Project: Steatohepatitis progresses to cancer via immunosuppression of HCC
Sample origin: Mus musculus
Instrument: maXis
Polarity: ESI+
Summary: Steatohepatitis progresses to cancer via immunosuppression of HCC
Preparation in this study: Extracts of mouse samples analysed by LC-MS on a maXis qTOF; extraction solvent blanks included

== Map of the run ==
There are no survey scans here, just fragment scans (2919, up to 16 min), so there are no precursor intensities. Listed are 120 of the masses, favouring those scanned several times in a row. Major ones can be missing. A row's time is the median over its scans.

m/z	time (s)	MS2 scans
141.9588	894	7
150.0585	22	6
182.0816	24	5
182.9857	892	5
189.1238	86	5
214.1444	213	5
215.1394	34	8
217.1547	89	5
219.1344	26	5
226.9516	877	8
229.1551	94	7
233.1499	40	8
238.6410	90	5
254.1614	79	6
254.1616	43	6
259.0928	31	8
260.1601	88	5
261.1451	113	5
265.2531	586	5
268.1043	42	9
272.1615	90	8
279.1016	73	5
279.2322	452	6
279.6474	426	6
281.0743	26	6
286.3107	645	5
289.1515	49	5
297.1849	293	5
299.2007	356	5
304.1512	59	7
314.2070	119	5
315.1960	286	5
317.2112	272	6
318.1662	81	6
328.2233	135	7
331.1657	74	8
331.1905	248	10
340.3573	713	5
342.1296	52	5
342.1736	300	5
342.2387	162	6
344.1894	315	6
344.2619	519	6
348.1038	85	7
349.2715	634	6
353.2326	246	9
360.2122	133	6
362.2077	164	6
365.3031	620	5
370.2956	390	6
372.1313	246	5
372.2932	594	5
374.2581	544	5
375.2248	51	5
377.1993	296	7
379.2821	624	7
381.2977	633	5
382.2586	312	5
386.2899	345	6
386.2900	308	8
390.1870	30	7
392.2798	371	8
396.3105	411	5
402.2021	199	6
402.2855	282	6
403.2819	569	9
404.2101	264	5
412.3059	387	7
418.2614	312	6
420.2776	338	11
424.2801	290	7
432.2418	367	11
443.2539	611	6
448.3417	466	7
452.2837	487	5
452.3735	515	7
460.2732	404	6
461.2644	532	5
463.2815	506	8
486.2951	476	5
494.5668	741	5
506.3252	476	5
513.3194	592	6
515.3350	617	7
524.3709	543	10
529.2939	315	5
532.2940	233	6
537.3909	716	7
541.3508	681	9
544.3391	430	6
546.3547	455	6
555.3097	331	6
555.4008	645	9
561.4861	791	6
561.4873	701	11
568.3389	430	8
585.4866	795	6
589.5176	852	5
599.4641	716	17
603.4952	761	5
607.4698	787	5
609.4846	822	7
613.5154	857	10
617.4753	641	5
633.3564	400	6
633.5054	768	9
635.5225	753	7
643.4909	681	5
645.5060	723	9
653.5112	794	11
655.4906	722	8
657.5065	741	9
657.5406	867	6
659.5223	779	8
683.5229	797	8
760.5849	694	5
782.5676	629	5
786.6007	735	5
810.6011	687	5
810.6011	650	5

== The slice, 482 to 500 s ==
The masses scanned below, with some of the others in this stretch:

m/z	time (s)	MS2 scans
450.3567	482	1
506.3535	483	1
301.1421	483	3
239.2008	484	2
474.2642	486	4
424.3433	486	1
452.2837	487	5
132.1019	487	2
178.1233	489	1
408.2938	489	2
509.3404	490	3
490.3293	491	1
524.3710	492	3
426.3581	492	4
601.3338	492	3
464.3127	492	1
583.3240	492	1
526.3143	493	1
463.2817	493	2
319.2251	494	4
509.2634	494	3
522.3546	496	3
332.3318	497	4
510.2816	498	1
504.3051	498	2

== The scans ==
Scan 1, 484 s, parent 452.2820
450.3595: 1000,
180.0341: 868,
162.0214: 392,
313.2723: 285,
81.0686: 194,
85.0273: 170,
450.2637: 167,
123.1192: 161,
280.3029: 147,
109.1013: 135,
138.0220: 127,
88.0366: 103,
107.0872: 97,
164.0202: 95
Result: Ion formula probably C25H42NO4S+. A better scan would help confirm this.

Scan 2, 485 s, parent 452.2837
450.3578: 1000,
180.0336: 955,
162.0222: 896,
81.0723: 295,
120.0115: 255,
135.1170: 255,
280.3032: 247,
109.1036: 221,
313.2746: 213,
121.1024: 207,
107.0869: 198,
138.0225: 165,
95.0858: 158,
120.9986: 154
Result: Ion formula probably C25H42NO4S+.

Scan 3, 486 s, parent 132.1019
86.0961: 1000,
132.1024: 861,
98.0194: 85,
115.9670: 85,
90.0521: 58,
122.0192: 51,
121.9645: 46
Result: Precursor loses CH2O2 to 86.0961. [M+H]+ of C6H13NO2; a weak lead is Leucine, CC(C)CC(N)C(=O)O or something close to it. Likely class: Carboxylic acids and derivatives.

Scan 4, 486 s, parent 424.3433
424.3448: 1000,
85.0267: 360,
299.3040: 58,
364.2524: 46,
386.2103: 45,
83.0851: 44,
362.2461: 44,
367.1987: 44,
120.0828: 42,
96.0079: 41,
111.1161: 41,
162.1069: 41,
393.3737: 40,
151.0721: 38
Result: Ion formula probably C25H46NO4+.

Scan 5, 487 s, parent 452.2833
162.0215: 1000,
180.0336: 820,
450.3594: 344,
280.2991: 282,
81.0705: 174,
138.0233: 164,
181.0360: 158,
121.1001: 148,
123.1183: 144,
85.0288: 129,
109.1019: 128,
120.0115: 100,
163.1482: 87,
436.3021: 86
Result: [M+H]+ of C25H41NO4S; best candidate, uncertain: CC(=O)NC(CS(=O)CC=C(C)CCC=C(C)CCC=C(C)CCC=C(C)C)C(=O)O.
Candidates for C25H41NO4S [M+H]+, with the chance of each: CC(=O)NC(CS(=O)CC=C(C)CCC=C(C)CCC=C(C)CCC=C(C)C)C(=O)O (0.51); something else (0.49)

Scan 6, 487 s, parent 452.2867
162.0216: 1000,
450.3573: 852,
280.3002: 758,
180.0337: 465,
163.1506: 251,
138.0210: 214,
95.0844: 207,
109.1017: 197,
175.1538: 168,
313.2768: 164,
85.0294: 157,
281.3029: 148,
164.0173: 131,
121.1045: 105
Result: Small ions: 109.1017 C8H13+, 85.0294 C4H5O2+. Formula: undetermined. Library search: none.

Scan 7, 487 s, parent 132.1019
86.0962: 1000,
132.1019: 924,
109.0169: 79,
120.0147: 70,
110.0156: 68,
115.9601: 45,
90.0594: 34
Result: Precursor loses CH2O2 to 86.0962. [M+H]+ of C6H13NO2; a weak lead is Leucine, CC(C)CC(N)C(=O)O or something close to it. Likely class: Carboxylic acids and derivatives.

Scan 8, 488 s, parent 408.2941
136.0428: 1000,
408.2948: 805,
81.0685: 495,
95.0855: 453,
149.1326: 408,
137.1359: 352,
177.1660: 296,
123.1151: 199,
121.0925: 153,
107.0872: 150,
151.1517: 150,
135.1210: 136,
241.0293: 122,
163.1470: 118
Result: Ion formula C24H42NO2S+; adduct and structure open. A better scan would help confirm this.

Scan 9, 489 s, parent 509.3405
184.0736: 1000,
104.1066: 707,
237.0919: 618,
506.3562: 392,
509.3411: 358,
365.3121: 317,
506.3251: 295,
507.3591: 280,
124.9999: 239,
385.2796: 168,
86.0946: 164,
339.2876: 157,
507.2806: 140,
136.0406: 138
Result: Ion formula probably C25H51NO7P+. What was isolated is the M+1 isotope of that ion.

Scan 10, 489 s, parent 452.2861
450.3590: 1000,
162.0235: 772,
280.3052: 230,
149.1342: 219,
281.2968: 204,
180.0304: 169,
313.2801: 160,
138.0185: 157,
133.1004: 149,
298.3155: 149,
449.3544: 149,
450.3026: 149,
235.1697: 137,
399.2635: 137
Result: Ion formula probably C25H42NO4S+. A better scan would help confirm this.

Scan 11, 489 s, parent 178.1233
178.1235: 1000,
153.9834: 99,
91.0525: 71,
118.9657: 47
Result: Ion formula probably C11H16NO+. A better scan would help confirm this.

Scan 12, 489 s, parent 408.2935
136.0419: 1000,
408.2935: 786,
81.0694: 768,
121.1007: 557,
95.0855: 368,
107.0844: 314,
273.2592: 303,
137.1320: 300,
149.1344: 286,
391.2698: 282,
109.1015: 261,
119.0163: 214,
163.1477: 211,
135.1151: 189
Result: C24H42NO2S+; most likely C24H41NO2S as [M+H]+. No structure assigned. Likely class: Prenol lipids. A better scan would help confirm this.
Candidates for C24H41NO2S [M+H]+, with the chance of each: COC(=O)C(N)CSCC=C(C)CCC=C(C)CCC=C(C)CCC=C(C)C (0.26); COC(=O)C(CS)NCC=C(C)CCC=C(C)CCC=C(C)CCC=C(C)C (0.04); COC(=O)C(N)CSC(C=C(C)CCC=C(C)C)CC=C(C)CCC=C(C)C (0.03); something else (0.67)

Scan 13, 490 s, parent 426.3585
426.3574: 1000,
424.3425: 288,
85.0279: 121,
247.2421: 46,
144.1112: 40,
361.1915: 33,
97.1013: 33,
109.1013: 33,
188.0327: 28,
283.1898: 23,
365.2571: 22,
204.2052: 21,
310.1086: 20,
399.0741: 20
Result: Ion formula probably C25H48NO4+.

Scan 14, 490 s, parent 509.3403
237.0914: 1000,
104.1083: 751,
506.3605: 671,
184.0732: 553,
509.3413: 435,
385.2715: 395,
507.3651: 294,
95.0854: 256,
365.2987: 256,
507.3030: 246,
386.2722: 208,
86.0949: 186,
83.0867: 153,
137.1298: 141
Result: Small ions: 95.0854 C7H11+. Formula: undetermined. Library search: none.

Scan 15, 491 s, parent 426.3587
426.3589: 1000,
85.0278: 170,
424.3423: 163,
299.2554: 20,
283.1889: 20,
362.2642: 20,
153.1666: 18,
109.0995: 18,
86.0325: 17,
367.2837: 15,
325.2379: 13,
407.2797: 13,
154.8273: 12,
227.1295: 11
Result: Ion formula probably C25H48NO4+.

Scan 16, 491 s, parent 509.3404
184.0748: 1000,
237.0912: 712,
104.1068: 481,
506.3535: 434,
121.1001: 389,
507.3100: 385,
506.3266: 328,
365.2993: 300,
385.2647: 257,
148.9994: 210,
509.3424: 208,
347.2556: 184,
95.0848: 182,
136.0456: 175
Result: Small ions: 104.1068 C5H14NO+. Possible markers: 104.1068 (choline). Formula: undetermined. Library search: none.

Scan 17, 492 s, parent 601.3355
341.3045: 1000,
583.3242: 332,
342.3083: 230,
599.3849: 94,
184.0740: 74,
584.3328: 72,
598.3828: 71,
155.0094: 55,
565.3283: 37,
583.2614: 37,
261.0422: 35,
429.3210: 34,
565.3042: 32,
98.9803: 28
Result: Precursor loses H2O to 583.3242. Likely the lipid LPI 18:0 (C27H53O12P, [M+H]+).

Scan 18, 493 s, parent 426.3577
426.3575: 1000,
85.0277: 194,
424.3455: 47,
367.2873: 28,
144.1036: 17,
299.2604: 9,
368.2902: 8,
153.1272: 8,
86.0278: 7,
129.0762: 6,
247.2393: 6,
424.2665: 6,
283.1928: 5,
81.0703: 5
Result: Ion formula C25H48NO4+; adduct and structure open. A better scan would help confirm this.

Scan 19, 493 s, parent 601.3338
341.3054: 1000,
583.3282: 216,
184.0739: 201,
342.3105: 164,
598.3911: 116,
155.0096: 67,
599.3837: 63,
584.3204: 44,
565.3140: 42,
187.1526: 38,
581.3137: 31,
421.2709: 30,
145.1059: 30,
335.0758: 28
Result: Likely the lipid LPI 18:0 (C27H53O12P, [M+H]+).

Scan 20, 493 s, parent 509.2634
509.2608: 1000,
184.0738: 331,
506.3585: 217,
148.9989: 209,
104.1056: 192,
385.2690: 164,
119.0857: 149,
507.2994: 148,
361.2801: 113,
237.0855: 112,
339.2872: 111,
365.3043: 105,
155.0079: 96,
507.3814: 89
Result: Small ions: 119.0857 C9H11+. Formula: undetermined. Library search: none.

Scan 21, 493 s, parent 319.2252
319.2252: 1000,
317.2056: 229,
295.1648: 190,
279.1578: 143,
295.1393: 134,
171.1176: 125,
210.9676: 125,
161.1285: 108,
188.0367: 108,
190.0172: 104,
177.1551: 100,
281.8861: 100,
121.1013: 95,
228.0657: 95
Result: Ion formula probably C20H31O3+. A better scan would help confirm this.

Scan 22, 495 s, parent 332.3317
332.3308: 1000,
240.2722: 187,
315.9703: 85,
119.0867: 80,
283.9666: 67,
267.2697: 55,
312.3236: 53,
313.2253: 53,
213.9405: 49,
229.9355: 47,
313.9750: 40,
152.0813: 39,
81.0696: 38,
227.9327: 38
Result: Ion formula probably C23H42N+.

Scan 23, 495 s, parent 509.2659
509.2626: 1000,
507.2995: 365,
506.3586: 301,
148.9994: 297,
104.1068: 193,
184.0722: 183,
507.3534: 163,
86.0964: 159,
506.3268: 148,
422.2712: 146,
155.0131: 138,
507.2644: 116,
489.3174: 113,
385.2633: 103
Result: Small ions: 104.1068 C5H14NO+, 86.0964 C5H12N+. Possible markers: 104.1068 (choline). Formula: undetermined. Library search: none.

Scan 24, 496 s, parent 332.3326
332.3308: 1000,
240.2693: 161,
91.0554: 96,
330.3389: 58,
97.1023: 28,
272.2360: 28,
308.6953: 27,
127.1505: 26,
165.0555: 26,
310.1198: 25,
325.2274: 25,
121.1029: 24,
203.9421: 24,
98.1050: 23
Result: [M]+ of C23H42N; a weak lead is Benzyl-dimethyl-tetradecylammonium, CCCCCCCCCCCCCC[N+](C)(C)Cc1ccccc1 or something close to it.

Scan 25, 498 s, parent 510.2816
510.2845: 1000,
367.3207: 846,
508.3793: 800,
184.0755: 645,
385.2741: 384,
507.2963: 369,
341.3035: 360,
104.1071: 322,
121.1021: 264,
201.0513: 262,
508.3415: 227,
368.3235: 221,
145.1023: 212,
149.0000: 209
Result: Small ions: 121.1021 C9H13+, 104.1071 C5H14NO+. Possible markers: 104.1071 (choline). Formula: undetermined. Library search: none.

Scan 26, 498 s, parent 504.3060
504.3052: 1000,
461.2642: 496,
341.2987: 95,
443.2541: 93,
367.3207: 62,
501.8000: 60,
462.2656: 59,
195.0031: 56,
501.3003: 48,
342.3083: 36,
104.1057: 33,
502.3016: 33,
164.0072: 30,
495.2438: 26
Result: Tentatively the lipid LPE 18:0 (C23H48NO7P, [M+Na]+).

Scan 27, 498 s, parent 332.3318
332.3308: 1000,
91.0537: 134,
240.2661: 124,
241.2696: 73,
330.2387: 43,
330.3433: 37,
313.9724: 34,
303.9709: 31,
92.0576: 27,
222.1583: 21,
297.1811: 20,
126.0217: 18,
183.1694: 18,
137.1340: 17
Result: [M]+ of C23H42N; a weak lead is Benzyl-dimethyl-tetradecylammonium, CCCCCCCCCCCCCC[N+](C)(C)Cc1ccccc1 or something close to it.

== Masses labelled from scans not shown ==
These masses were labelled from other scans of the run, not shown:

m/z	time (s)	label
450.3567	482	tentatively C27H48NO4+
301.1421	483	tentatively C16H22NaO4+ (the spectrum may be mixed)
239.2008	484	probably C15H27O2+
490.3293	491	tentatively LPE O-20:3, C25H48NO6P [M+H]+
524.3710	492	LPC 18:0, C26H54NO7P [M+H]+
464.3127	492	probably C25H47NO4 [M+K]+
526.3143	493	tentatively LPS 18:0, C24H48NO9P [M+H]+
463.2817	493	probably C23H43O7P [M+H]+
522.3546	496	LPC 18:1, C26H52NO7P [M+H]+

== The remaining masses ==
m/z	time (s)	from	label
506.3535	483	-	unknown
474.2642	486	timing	probably [M+Na]+ of the molecule that gives 452.2837 (C25H41NO4S)
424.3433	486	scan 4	tentatively C25H46NO4+
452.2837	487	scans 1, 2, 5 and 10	tentatively CC(=O)NC(CS(=O)CC=C(C)CCC=C(C)CCC=C(C)CCC=C(C)C)C(=O)O, C25H41NO4S [M+H]+
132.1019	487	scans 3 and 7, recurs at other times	tentatively Leucine or an isomer, C6H13NO2 [M+H]+ (perhaps background, or a peak's tail)
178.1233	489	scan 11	tentatively C11H16NO+
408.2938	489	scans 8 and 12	probably C24H41NO2S [M+H]+
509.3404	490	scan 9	perhaps an isotope peak of C25H51NO7P+
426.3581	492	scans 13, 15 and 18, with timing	probably [M+H]+ of the molecule that gives 464.3127 (C25H47NO4)
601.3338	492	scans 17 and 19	likely LPI 18:0, C27H53O12P [M+H]+
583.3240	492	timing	probably [M+H-H2O]+ of the molecule that gives 601.3338 (likely LPI 18:0)
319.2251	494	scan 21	tentatively C20H31O3+
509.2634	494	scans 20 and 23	unknown
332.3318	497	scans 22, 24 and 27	tentatively Benzyl-dimethyl-tetradecylammonium or an isomer, C23H42N [M]+, usually a lab contaminant
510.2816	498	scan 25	unknown
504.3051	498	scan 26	tentatively LPE 18:0, C23H48NO7P [M+Na]+

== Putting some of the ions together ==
- At 487 s, 2 masses probably come from one molecule, tentatively CC(=O)NC(CS(=O)CC=C(C)CCC=C(C)CCC=C(C)CCC=C(C)C)C(=O)O (C25H41NO4S): 452.2837 [M+H]+ and 474.2642 [M+Na]+.
- At 492 s, 2 masses probably come from one molecule, likely LPI 18:0 (C27H53O12P): 601.3338 [M+H]+ and 583.3240 [M+H-H2O]+.
- At 492 s, 2 masses probably come from one molecule, C25H47NO4: 464.3127 [M+K]+ and 426.3581 [M+H]+.